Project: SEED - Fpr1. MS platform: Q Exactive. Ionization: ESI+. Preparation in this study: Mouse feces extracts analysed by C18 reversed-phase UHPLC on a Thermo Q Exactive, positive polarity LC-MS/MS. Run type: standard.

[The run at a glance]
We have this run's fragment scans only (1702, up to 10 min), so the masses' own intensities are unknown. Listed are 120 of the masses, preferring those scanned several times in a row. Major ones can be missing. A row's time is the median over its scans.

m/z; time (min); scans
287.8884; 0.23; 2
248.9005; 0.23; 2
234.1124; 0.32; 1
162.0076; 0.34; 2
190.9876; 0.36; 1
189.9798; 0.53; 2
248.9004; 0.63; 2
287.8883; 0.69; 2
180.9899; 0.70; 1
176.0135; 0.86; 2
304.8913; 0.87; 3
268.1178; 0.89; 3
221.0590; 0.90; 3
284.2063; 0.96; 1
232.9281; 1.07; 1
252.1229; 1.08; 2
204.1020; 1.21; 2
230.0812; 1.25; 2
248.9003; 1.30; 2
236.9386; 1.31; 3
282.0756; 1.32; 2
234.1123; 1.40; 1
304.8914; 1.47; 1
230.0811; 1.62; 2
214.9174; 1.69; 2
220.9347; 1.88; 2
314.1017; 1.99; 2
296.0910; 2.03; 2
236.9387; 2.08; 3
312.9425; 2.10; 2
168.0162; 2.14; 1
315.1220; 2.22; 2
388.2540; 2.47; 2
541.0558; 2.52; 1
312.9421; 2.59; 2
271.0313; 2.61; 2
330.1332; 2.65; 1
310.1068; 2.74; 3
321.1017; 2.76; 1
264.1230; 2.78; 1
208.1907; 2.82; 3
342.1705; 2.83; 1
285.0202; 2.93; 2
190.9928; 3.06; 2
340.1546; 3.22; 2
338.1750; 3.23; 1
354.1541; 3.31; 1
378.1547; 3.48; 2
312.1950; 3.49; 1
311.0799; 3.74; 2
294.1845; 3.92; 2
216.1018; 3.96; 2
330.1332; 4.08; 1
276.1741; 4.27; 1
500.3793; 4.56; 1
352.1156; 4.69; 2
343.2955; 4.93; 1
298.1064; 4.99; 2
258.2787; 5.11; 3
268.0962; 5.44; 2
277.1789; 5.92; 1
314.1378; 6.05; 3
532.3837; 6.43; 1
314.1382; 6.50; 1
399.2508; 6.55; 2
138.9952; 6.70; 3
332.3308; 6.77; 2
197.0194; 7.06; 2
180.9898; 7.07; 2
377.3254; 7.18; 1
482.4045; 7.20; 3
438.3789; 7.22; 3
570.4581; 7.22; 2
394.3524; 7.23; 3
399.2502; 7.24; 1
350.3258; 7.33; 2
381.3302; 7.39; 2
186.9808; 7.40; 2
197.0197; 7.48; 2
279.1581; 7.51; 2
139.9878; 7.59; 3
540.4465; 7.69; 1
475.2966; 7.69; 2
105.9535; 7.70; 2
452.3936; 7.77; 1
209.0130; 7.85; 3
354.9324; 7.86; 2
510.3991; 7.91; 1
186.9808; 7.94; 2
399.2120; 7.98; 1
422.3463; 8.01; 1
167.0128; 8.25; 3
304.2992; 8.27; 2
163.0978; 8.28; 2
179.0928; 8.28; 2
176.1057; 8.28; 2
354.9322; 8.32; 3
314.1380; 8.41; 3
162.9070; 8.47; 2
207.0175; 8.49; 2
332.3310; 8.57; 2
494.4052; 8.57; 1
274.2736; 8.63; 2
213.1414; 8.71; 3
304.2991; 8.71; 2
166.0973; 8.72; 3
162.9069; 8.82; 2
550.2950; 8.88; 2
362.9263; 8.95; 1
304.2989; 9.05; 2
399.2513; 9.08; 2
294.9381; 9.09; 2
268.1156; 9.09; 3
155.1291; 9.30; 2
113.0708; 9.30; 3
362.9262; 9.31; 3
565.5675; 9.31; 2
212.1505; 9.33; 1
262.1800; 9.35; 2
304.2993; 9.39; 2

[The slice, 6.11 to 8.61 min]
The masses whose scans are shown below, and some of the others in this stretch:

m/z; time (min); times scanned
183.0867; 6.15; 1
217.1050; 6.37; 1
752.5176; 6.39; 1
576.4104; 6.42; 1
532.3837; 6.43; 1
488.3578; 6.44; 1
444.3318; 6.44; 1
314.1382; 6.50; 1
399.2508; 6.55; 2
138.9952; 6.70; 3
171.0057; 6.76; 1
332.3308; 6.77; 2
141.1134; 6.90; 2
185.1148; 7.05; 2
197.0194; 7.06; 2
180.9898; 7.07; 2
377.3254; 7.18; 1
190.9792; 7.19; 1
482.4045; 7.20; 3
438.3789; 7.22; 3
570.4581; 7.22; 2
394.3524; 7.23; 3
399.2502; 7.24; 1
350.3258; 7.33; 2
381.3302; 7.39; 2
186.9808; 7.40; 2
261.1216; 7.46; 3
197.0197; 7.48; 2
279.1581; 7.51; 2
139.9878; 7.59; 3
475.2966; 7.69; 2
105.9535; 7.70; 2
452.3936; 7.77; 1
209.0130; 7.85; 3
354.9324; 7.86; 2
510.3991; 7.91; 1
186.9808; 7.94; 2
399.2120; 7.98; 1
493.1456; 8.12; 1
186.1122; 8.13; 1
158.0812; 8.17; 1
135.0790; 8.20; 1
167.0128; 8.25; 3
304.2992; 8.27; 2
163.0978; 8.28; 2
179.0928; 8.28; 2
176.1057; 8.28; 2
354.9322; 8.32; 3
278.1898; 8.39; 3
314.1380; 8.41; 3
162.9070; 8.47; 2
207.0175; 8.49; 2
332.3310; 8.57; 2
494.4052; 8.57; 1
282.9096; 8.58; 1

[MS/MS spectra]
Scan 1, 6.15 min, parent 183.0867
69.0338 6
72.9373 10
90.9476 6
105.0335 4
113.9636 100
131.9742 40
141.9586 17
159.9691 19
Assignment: Composition C6H15O6+; not identified further. Much of the strong signal is not assigned to this ion.

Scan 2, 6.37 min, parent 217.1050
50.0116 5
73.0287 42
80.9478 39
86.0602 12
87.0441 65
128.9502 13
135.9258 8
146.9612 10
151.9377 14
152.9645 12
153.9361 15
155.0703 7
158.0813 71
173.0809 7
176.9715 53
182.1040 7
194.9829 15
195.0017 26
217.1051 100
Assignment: Tentative composition C9H14N4NaO+. This spectrum alone may not be enough to confirm it.

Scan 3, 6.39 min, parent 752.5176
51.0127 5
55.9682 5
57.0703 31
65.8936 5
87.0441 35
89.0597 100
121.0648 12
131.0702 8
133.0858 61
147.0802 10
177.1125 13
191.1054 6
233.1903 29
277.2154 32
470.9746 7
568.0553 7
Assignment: Likely CC(C)(C)CC(C)(C)c1ccc(OCCOCCOCCOCCOCCOCCOCCOCCOCCOCCOCCOCCO)cc1 (C38H70O13, [M+NH4]+). Estimated probability 0.74. Class: Benzene and substituted derivatives.
Possible structures for C38H70O13 [M+NH4]+ (probability): 74% CC(C)(C)CC(C)(C)c1ccc(OCCOCCOCCOCCOCCOCCOCCOCCOCCOCCOCCOCCO)cc1; 4% CCCCCCCCc1ccc(OCCOCCOCCOCCOCCOCCOCCOCCOCCOCCOCCOCCO)cc1; 22% other
Peak formulas, by exact mass: m/z 57.0703 C4H9+ from *C(C)(C)C; m/z 87.0441 C4H7O2+; m/z 89.0597 C4H9O2+ from *CCOCCO; m/z 121.0648 C8H9O+; m/z 131.0702 C6H11O3+; m/z 133.0858 C6H13O3+ from *CCOCCOCCO; m/z 147.0802 C10H11O+; m/z 177.1125 C8H17O4+ from *CCOCCOCCOCCO; m/z 191.1054 C12H15O2+; m/z 233.1903 C16H25O+ from *CCOc1ccc(C(C)(C)CC(C)(C)C)cc1; m/z 277.2154 C18H29O2+ from *CCOCCOc1ccc(C(C)(C)CC(C)(C)C)cc1

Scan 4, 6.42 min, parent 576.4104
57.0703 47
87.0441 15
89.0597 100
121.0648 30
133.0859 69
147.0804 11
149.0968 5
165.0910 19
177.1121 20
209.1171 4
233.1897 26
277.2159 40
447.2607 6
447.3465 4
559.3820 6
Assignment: Tentatively Anapoe-X-114, CC(C)(C)CC(C)(C)c1ccc(OCCOCCOCCOCCOCCOCCOCCOCCO)cc1 (C30H54O9, [M+NH4]+). Estimated probability 0.53.
Possible structures for C30H54O9 [M+NH4]+ (probability): 53% Anapoe-X-114, CC(C)(C)CC(C)(C)c1ccc(OCCOCCOCCOCCOCCOCCOCCOCCO)cc1; 11% CCCCCCCCc1ccc(OCCOCCOCCOCCOCCOCCOCCOCCO)cc1; 36% other
Peak formulas, by exact mass: m/z 57.0703 C4H9+; m/z 87.0441 C4H7O2+; m/z 89.0597 C4H9O2+; m/z 121.0648 C8H9O+; m/z 133.0859 C6H13O3+; m/z 147.0804 C10H11O+; m/z 149.0968 C10H13O+; m/z 165.0910 C10H13O2+; m/z 177.1121 C8H17O4+; m/z 209.1171 C12H17O3+; m/z 233.1897 C16H25O+; m/z 277.2159 C18H29O2+; m/z 447.2607 C22H39O9+ (loss of C8H19N); m/z 447.3465 C28H47O4+; m/z 559.3820 C30H55O9+ (loss of NH3)

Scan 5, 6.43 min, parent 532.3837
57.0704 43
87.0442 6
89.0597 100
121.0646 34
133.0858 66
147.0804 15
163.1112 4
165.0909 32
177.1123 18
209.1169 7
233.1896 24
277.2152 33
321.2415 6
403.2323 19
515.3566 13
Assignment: Likely CC(C)(C)CC(C)(C)c1ccc(OCCOCCOCCOCCOCCOCCOCCO)cc1 (C28H50O8, [M+NH4]+). Estimated probability 0.78. Class: Benzene and substituted derivatives.
Possible structures for C28H50O8 [M+NH4]+ (probability): 78% CC(C)(C)CC(C)(C)c1ccc(OCCOCCOCCOCCOCCOCCOCCO)cc1; 22% other
Peak formulas, by exact mass: m/z 57.0704 C4H9+ from *C(C)(C)C; m/z 87.0442 C4H7O2+; m/z 121.0646 C8H9O+; m/z 147.0804 C10H11O+; m/z 163.1112 C11H15O+; m/z 165.0909 C10H13O2+; m/z 209.1169 C12H17O3+; m/z 233.1896 C16H25O+ from *CCOc1ccc(C(C)(C)CC(C)(C)C)cc1; m/z 277.2152 C18H29O2+ from *CCOCCOc1ccc(C(C)(C)CC(C)(C)C)cc1; m/z 403.2323 C20H35O8+ from *c1ccc(OCCOCCOCCOCCOCCOCCOCCO)cc1; m/z 515.3566 C28H51O8+ (loss of NH3)

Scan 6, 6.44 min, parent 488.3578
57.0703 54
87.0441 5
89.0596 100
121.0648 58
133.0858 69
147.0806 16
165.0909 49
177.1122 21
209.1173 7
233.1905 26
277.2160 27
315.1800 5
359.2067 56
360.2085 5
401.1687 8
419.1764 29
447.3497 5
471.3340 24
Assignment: Likely CC(C)(C)CC(C)(C)c1ccc(OCCOCCOCCOCCOCCOCCO)cc1 (C26H46O7, [M+NH4]+). Estimated probability 0.78. Class: Benzene and substituted derivatives.
Possible structures for C26H46O7 [M+NH4]+ (probability): 78% CC(C)(C)CC(C)(C)c1ccc(OCCOCCOCCOCCOCCOCCO)cc1; 22% other
Peak formulas, by exact mass: m/z 57.0703 C4H9+ from *C(C)(C)C; m/z 87.0441 C4H7O2+; m/z 121.0648 C8H9O+; m/z 147.0806 C10H11O+; m/z 165.0909 C10H13O2+; m/z 209.1173 C12H17O3+; m/z 233.1905 C16H25O+ from *CCOc1ccc(C(C)(C)CC(C)(C)C)cc1; m/z 315.1800 C16H27O6+ (loss of C10H23NO); m/z 359.2067 C18H31O7+ from *c1ccc(OCCOCCOCCOCCOCCOCCO)cc1; m/z 471.3340 C26H47O7+ (loss of NH3)

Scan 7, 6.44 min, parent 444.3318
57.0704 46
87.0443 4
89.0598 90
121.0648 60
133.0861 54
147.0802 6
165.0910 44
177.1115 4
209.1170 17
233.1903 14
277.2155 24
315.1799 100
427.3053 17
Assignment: Likely CC(C)(C)CC(C)(C)c1ccc(OCCOCCOCCOCCOCCO)cc1 (C24H42O6, [M+NH4]+). Estimated probability 0.77. Class: Benzene and substituted derivatives.
Possible structures for C24H42O6 [M+NH4]+ (probability): 77% CC(C)(C)CC(C)(C)c1ccc(OCCOCCOCCOCCOCCO)cc1; 23% other
Peak formulas, by exact mass: m/z 57.0704 C4H9+ from *C(C)(C)C; m/z 87.0443 C4H7O2+; m/z 121.0648 C8H9O+; m/z 147.0802 C10H11O+; m/z 165.0910 C10H13O2+; m/z 209.1170 C12H17O3+; m/z 233.1903 C16H25O+ from *CCOc1ccc(C(C)(C)CC(C)(C)C)cc1; m/z 315.1799 C16H27O6+ from *c1ccc(OCCOCCOCCOCCOCCO)cc1; m/z 427.3053 C24H43O6+ (loss of NH3)

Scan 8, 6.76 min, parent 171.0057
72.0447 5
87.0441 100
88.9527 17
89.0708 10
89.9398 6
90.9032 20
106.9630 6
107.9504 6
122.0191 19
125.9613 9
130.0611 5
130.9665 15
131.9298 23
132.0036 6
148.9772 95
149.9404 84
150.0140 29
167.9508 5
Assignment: Reads as inorganic or metal-containing ion. Estimated probability 0.80.

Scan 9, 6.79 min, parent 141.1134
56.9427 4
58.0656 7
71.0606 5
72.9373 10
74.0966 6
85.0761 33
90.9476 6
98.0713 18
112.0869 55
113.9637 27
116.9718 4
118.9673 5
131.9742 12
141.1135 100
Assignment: [M+H]+ of C6H12N4; a weak lead is 1,3,5,7-tetrazatricyclo[5.1.1.13,5]decane, C1N2CN1CN1CN(C1)C2 or something close to it. Estimated probability 0.51.
Peak formulas, by exact mass: m/z 58.0656 C3H8N+ (loss of C3H5N3); m/z 71.0606 C3H7N2+ (loss of C3H6N2); m/z 74.0966 C4H12N+ (loss of C2HN3); m/z 85.0761 C4H9N2+ (loss of C2H4N2); m/z 98.0713 C4H8N3+ (loss of C2H5N); m/z 112.0869 C5H10N3+ (loss of CH3N); m/z 141.1135 C6H13N4+ precursor

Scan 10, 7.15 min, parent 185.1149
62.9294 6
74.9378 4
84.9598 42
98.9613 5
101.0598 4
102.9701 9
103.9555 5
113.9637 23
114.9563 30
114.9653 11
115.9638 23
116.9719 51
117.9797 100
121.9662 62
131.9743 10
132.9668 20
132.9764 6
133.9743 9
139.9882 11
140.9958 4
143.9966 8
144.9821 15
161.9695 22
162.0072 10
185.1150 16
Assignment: Reads as inorganic or metal-containing ion. Estimated probability 0.80.

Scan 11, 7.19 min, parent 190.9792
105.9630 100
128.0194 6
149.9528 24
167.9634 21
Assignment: Reads as inorganic or metal-containing ion. Estimated probability 0.80.

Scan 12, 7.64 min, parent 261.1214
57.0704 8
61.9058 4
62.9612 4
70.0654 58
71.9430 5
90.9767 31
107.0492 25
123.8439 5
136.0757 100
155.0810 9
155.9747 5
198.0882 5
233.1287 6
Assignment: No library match. Formula: undetermined.

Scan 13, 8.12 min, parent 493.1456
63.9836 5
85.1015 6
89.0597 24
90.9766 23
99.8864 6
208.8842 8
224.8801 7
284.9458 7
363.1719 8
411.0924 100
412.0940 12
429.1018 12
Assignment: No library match. Formula: undetermined.

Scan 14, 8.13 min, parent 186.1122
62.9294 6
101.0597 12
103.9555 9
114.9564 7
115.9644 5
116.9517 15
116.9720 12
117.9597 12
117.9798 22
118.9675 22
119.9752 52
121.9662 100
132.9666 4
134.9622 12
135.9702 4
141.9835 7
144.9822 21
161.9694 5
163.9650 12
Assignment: Reads as inorganic or metal-containing ion. Estimated probability 0.80.

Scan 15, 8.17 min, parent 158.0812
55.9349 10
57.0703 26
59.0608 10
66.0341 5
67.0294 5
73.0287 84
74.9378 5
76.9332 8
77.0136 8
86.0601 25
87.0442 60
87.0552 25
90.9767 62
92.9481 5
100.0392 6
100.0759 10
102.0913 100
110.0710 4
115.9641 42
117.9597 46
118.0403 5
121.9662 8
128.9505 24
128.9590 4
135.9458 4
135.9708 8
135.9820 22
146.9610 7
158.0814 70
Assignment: Tentative composition C7H12NO3+. Estimated probability 0.81.
Peak formulas, by exact mass: m/z 57.0703 C4H9+ (loss of C3H3NO3); m/z 66.0341 C4H4N+ (loss of C3H8O3); m/z 73.0287 C3H5O2+ (loss of C4H7NO); m/z 86.0601 C4H8NO+ (loss of C3H4O2); m/z 87.0442 C4H7O2+ (loss of C3H5NO); m/z 100.0392 C4H6NO2+ (loss of C3H6O); m/z 100.0759 C5H10NO+ (loss of C2H2O2); m/z 102.0913 C5H12NO+ (loss of C2O2); m/z 158.0814 C7H12NO3+ precursor

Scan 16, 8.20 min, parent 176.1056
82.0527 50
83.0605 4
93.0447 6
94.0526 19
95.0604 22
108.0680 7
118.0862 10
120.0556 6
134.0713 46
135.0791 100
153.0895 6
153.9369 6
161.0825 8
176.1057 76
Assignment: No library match. Formula: undetermined.

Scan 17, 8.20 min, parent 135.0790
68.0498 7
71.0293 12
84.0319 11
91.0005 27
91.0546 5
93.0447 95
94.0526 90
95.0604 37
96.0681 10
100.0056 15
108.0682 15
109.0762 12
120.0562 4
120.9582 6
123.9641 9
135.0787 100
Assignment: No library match. Formula: undetermined. Neutral losses: HCN to 108.0682.

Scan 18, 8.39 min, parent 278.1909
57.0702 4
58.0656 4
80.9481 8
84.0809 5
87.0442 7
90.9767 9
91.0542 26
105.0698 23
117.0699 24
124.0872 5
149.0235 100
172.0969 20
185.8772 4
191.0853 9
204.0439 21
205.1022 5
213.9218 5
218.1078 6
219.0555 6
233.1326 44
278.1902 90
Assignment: Composition C20H24N+; not identified further.

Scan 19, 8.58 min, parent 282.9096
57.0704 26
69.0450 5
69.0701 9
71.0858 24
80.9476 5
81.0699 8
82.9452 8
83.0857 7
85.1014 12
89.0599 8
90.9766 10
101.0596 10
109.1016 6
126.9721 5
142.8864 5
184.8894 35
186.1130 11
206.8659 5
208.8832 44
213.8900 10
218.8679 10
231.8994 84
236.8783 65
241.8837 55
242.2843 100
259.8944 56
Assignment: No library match. Formula: undetermined.

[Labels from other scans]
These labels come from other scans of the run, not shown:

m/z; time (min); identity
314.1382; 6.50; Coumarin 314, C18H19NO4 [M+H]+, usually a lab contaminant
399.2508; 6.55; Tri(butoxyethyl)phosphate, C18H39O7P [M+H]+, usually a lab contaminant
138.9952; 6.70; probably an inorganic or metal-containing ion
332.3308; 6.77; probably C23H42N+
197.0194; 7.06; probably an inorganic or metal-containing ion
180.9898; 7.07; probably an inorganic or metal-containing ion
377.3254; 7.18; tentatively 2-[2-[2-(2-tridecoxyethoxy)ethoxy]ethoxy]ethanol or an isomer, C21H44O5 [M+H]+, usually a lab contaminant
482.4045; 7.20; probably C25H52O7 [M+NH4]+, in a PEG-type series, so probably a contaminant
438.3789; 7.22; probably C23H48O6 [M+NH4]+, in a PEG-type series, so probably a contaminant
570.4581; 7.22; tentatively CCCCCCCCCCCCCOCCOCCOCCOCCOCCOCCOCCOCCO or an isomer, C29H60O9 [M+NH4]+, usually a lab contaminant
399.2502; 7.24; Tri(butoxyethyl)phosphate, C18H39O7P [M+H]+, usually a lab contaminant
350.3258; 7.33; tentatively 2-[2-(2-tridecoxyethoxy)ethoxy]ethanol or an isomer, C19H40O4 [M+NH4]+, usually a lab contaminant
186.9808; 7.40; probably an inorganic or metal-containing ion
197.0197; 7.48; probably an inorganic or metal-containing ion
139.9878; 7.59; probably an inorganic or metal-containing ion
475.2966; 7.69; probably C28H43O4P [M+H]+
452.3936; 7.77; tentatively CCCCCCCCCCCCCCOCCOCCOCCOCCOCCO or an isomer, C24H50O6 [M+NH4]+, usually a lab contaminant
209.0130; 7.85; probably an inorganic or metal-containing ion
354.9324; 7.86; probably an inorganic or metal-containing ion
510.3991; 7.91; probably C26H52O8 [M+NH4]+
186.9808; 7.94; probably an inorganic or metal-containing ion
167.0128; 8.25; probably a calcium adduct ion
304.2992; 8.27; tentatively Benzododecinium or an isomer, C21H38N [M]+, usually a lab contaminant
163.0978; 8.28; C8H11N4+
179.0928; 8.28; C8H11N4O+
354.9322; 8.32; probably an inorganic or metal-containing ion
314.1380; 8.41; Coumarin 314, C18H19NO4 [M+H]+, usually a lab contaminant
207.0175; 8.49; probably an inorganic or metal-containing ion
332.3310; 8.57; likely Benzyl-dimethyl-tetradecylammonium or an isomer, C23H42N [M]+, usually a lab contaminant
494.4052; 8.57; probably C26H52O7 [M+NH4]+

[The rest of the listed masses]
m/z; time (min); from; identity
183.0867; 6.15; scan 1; probably C6H15O6+ (the spectrum may be mixed)
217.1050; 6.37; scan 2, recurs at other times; tentatively C9H14N4NaO+ (perhaps background, or a peak's tail)
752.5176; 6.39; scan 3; likely CC(C)(C)CC(C)(C)c1ccc(OCCOCCOCCOCCOCCOCCOCCOCCOCCOCCOCCOCCO)cc1, C38H70O13 [M+NH4]+, usually a lab contaminant
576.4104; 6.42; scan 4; tentatively Anapoe-X-114, C30H54O9 [M+NH4]+, usually a lab contaminant
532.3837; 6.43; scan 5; likely CC(C)(C)CC(C)(C)c1ccc(OCCOCCOCCOCCOCCOCCOCCO)cc1, C28H50O8 [M+NH4]+, usually a lab contaminant
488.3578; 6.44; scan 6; likely CC(C)(C)CC(C)(C)c1ccc(OCCOCCOCCOCCOCCOCCO)cc1, C26H46O7 [M+NH4]+, usually a lab contaminant
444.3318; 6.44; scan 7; likely CC(C)(C)CC(C)(C)c1ccc(OCCOCCOCCOCCOCCO)cc1, C24H42O6 [M+NH4]+, usually a lab contaminant
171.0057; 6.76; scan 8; probably an inorganic or metal-containing ion
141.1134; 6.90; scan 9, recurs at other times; tentatively 1,3,5,7-tetrazatricyclo[5.1.1.13,5]decane or an isomer, C6H12N4 [M+H]+, usually a lab contaminant (perhaps background, or a peak's tail)
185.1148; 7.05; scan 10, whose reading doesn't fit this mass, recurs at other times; unknown (perhaps background, or a peak's tail)
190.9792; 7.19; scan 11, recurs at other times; probably an inorganic or metal-containing ion (perhaps background, or a peak's tail)
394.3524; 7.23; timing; probably [M+NH4]+ of the molecule that gives 377.3254 (C21H44O5), usually a lab contaminant
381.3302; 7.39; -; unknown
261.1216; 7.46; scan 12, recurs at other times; unknown (perhaps background, or a peak's tail)
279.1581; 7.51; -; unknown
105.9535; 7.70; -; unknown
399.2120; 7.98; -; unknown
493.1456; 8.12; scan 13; unknown
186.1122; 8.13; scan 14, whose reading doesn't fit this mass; unknown
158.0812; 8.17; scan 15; tentatively C7H12NO3+
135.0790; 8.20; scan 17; unknown
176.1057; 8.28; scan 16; unknown
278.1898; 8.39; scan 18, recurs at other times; probably C20H24N+ (perhaps background, or a peak's tail)
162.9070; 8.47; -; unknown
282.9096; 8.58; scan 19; unknown

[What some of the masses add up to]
- At 7.18 min, 2 masses probably come from one molecule, tentatively 2-[2-[2-(2-tridecoxyethoxy)ethoxy]ethoxy]ethanol or an isomer (C21H44O5), usually a lab contaminant: 377.3254 [M+H]+ and 394.3524 [M+NH4]+.